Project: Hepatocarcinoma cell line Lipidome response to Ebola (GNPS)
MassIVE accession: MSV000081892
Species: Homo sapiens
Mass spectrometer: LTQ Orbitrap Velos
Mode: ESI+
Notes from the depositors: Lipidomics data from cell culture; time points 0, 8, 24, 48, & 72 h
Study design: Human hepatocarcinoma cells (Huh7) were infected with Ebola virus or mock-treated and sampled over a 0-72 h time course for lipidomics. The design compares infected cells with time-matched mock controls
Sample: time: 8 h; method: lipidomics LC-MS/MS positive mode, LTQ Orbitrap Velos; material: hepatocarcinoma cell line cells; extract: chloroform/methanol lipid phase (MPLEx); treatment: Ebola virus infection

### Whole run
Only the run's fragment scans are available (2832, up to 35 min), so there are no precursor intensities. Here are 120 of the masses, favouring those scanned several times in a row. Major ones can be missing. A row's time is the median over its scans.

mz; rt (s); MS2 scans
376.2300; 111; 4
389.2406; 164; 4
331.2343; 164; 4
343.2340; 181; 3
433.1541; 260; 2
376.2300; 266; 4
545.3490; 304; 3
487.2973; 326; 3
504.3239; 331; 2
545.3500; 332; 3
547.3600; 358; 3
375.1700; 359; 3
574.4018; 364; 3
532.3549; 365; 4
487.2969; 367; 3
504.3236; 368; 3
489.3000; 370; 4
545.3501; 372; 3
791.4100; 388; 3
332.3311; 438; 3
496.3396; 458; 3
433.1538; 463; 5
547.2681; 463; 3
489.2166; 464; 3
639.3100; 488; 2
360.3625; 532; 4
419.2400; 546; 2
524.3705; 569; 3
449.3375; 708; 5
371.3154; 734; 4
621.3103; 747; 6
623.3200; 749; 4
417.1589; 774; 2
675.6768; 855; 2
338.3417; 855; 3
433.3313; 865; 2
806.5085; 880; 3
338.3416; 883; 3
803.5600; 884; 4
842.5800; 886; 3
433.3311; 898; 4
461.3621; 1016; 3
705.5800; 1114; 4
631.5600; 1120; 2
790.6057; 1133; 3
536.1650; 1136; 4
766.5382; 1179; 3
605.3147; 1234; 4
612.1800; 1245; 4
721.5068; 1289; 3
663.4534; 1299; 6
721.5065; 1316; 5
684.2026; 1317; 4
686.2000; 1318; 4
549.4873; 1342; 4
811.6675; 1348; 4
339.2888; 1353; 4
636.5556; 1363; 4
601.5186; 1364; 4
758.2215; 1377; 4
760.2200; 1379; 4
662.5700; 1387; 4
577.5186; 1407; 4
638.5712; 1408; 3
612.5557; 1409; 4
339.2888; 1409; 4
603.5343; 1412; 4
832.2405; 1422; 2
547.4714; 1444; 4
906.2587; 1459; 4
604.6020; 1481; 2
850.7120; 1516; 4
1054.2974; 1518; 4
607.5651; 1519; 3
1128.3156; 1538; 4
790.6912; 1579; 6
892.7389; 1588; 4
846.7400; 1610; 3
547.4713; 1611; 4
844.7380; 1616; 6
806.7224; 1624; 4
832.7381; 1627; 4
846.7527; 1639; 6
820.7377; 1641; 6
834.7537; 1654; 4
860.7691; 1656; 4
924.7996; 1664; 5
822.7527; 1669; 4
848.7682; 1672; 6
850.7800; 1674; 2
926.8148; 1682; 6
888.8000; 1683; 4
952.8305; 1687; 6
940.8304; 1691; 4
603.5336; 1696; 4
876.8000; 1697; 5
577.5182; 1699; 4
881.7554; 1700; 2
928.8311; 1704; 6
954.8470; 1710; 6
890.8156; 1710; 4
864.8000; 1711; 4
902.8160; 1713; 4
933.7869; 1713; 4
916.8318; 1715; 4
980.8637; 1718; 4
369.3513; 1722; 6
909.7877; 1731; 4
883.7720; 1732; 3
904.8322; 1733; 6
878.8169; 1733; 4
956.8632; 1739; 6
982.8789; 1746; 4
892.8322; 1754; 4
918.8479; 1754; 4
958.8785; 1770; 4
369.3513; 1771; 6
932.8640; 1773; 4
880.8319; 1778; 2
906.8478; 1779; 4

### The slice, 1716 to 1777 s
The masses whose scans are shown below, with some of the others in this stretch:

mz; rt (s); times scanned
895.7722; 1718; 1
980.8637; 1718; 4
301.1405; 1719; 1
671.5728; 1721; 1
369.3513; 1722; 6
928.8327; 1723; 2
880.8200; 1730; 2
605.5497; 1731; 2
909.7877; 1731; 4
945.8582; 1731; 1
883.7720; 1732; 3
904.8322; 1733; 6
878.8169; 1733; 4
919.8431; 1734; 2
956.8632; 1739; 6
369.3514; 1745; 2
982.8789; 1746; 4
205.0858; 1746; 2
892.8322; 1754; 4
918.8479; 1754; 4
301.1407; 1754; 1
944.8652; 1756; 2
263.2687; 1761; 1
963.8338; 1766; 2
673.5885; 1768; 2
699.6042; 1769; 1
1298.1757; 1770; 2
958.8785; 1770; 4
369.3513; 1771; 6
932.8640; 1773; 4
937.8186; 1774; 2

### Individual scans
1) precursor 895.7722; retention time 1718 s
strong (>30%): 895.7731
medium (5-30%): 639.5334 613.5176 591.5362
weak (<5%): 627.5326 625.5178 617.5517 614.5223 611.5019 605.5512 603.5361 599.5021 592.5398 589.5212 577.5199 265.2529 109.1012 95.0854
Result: Likely formula C56H104O6 ([M+Na]+, ion C56H104NaO6+). Class: Glycerolipids.
Peak formulas, by exact mass:
- 95.0854 C7H11+
- 109.1012 C8H13+
- 265.2529 C18H33O+
- 577.5199 C37H69O4+
- 589.5212 C38H69O4+
- 591.5362 C38H71O4+
- 603.5361 C39H71O4+
- 611.5019 C38H68NaO4+
- 617.5517 C40H73O4+
- 625.5178 C39H70NaO4+
- 627.5326 C39H72NaO4+
- 639.5334 C40H72NaO4+
- 895.7731 precursor

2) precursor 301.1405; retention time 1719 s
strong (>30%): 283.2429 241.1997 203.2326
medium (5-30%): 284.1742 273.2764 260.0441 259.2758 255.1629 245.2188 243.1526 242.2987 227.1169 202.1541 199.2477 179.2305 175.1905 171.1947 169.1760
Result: Best ion formula, uncertain: C16H22NaO4+. Much of the strong signal is not assigned to this ion.

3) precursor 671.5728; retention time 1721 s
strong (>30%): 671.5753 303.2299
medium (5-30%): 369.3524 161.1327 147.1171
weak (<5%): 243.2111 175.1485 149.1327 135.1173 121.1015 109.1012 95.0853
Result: Tentatively the lipid CE 18:2 (C45H76O2, [M+Na]+).
Peak formulas, by exact mass:
- 135.1173 C10H15+
- 147.1171 C11H15+
- 149.1327 C11H17+
- 161.1327 C12H17+
- 303.2299 C18H32NaO2+
- 369.3524 C27H45+
- 671.5753 precursor

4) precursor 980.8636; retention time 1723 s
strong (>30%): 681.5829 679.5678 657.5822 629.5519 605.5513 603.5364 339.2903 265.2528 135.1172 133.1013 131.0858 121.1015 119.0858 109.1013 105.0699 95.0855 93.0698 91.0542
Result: Ion formula C63H114NO6+; adduct and structure open. Class: Glycerolipids.
Peak formulas, by exact mass:
- 91.0542 C7H7+
- 93.0698 C7H9+
- 95.0855 C7H11+
- 105.0699 C8H9+
- 109.1013 C8H13+
- 119.0858 C9H11+
- 121.1015 C9H13+
- 131.0858 C10H11+
- 133.1013 C10H13+
- 135.1172 C10H15+
- 265.2528 C18H33O+
- 339.2903 C21H39O3+
- 603.5364 C39H71O4+
- 605.5513 C39H73O4+
- 629.5519 C41H73O4+
- 657.5822 C43H77O4+
- 679.5678 C45H75O4+
- 681.5829 C45H77O4+

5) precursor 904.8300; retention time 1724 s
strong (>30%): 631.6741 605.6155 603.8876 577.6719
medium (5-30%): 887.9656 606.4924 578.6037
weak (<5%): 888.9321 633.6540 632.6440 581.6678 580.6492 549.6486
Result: Best ion formula, uncertain: C57H110NO6+.

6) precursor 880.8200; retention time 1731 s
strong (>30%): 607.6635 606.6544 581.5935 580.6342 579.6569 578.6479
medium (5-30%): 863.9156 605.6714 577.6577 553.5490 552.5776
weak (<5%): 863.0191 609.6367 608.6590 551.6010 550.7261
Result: Best ion formula, uncertain: C55H108NO6+. The selected precursor is its M+2 isotope peak.

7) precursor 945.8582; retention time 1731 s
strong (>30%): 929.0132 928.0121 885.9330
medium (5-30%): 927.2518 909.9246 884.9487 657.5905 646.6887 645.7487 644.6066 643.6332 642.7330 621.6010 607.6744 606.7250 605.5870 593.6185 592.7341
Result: Ion formula C59H113N2O6+; adduct and structure open. This ion alone may not settle the call.

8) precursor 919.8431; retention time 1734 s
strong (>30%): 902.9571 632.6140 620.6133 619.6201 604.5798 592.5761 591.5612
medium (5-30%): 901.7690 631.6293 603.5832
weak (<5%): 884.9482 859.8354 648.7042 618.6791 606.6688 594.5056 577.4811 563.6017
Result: Ion formula C57H111N2O6+; adduct and structure open. This ion alone may not settle the call.
Peak formulas, by exact mass:
- 603.5832 C39H75N2O2+

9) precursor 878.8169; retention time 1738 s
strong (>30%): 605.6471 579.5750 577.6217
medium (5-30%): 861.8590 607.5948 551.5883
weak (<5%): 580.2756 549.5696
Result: Best ion formula, uncertain: C55H108NO6+.

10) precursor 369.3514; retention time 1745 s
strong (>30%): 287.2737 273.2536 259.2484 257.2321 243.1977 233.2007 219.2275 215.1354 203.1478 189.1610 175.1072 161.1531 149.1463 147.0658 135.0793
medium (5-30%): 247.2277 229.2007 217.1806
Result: Best ion formula, uncertain: C27H45+. This scan alone may not settle the call. Much of the strong signal is not assigned to this ion.

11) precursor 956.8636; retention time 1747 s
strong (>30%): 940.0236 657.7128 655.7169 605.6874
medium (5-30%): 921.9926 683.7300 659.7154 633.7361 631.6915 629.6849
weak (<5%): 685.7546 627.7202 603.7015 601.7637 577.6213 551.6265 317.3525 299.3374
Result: Best ion formula, uncertain: C61H114NO6+.

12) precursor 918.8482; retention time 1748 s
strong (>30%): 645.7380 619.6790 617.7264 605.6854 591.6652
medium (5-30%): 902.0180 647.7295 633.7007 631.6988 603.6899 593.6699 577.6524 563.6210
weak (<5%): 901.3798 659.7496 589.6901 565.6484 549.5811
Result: Best ion formula, uncertain: C58H112NO6+.

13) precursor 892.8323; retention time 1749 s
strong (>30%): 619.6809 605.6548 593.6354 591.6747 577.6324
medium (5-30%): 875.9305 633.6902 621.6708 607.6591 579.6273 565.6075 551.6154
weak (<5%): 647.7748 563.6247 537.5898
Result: Best ion formula, uncertain: C56H110NO6+. This scan alone may not settle the call.

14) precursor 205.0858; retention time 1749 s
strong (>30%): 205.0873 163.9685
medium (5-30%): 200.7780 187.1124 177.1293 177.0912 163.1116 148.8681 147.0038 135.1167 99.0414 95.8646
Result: Best ion formula, uncertain: C12H13O3+. This scan alone may not settle the call.

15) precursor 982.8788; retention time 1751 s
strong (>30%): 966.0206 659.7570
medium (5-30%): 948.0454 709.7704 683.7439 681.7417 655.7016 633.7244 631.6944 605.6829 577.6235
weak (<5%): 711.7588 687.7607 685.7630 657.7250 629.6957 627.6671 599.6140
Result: Best ion formula, uncertain: C63H116NO6+.

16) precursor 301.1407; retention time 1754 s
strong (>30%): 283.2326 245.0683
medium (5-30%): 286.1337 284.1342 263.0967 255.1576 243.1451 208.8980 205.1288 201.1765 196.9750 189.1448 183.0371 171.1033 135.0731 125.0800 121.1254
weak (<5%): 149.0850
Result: Best ion formula, uncertain: C16H22NaO4+. This scan alone may not settle the call. Much of the strong signal is not assigned to this ion.

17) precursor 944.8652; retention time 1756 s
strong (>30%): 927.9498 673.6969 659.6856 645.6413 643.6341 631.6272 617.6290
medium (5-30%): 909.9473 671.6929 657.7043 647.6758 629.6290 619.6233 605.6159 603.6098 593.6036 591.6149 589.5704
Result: Best ion formula, uncertain: C60H114NO6+. This scan alone may not settle the call.

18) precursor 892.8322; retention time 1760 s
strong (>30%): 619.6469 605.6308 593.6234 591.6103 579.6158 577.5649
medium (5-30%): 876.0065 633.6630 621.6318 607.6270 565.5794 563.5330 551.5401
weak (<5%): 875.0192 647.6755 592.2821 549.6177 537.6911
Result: Best ion formula, uncertain: C56H110NO6+.

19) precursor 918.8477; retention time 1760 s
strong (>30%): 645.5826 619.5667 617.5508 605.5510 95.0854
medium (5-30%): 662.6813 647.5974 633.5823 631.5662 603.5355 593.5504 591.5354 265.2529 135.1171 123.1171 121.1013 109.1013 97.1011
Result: Ion formula C58H112NO6+; adduct and structure open. Class: Glycerolipids.
Peak formulas, by exact mass:
- 95.0854 C7H11+
- 97.1011 C7H13+
- 109.1013 C8H13+
- 121.1013 C9H13+
- 123.1171 C9H15+
- 135.1171 C10H15+
- 265.2529 C18H33O+
- 591.5354 C38H71O4+
- 593.5504 C38H73O4+
- 603.5355 C39H71O4+
- 605.5510 C39H73O4+
- 617.5508 C40H73O4+
- 619.5667 C40H75O4+
- 631.5662 C41H75O4+
- 633.5823 C41H77O4+
- 645.5826 C42H77O4+
- 647.5974 C42H79O4+
- 662.6813 C44H88NO2+

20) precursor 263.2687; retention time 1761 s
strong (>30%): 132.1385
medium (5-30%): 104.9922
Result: Best ion formula, uncertain: C14H35N2O2+.
Peak formulas, by exact mass:
- 132.1385 C7H18NO+

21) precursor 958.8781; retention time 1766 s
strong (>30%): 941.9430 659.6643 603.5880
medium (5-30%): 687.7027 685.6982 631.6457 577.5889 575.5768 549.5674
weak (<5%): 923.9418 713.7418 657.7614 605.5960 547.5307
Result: Ion formula C61H116NO6+; adduct and structure open. This scan alone may not settle the call.

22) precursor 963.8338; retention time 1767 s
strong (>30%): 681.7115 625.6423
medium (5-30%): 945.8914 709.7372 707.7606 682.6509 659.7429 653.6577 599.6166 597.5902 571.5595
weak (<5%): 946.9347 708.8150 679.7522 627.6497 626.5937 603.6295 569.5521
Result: Best ion formula, uncertain: C61H112NaO6+. This scan alone may not settle the call.

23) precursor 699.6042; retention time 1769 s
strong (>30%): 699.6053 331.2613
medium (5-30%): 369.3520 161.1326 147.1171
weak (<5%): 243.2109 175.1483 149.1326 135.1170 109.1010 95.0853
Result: Likely the lipid CE 20:2 (C47H80O2, [M+Na]+).
Peak formulas, by exact mass:
- 135.1170 C10H15+
- 147.1171 C11H15+
- 161.1326 C12H17+
- 331.2613 C20H36NaO2+
- 369.3520 C27H45+
- 699.6053 precursor

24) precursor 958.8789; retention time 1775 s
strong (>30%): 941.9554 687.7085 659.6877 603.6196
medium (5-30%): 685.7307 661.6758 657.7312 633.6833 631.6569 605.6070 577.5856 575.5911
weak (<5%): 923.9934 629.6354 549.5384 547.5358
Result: Ion formula C61H116NO6+; adduct and structure open. This scan alone may not settle the call.

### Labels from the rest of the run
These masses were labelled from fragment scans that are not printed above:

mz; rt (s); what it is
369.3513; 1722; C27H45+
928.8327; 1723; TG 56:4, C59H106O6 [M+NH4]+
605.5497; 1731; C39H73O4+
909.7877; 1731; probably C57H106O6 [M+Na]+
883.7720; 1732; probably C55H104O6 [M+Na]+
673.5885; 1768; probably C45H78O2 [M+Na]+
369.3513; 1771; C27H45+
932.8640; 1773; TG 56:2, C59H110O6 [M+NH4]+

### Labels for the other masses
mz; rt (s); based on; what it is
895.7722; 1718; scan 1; probably C56H104O6 [M+Na]+
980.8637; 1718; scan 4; C63H114NO6+
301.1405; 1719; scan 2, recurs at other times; tentatively C16H22NaO4+ (the spectrum may be mixed) (perhaps background, or a peak's tail)
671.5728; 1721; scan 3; tentatively CE 18:2, C45H76O2 [M+Na]+
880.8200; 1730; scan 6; perhaps an isotope peak of C55H108NO6+
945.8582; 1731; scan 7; probably C59H113N2O6+
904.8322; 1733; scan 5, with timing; probably [M+NH4]+ of the molecule that gives 909.7877 (C57H106O6)
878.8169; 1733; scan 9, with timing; probably [M+NH4]+ of the molecule that gives 883.7720 (C55H104O6)
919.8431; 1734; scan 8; probably C57H111N2O6+
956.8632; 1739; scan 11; tentatively C61H114NO6+
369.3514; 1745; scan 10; tentatively C27H45+ (the spectrum may be mixed)
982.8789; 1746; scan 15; tentatively C63H116NO6+
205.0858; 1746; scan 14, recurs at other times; tentatively C12H13O3+ (perhaps background, or a peak's tail)
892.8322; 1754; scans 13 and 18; tentatively C56H110NO6+
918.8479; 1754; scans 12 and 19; tentatively C58H112NO6+
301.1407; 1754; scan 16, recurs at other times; tentatively C16H22NaO4+ (the spectrum may be mixed) (perhaps background, or a peak's tail)
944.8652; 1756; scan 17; tentatively C60H114NO6+
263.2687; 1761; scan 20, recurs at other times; tentatively C14H35N2O2+ (perhaps background, or a peak's tail)
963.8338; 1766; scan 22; tentatively C61H112NaO6+
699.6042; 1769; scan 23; likely CE 20:2, C47H80O2 [M+Na]+
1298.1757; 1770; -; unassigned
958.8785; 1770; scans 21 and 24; probably C61H116NO6+
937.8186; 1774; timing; probably [M+Na]+ of the molecule that gives 932.8640 (TG 56:2)

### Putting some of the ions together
- At 1731 s, 2 masses probably come from one molecule, C57H106O6: 909.7877 [M+Na]+ and 904.8322 [M+NH4]+.
- At 1732 s, 2 masses probably come from one molecule, C55H104O6: 883.7720 [M+Na]+ and 878.8169 [M+NH4]+.
- At 1773 s, 2 masses probably come from one molecule, TG 56:2 (C59H110O6): 932.8640 [M+NH4]+ and 937.8186 [M+Na]+.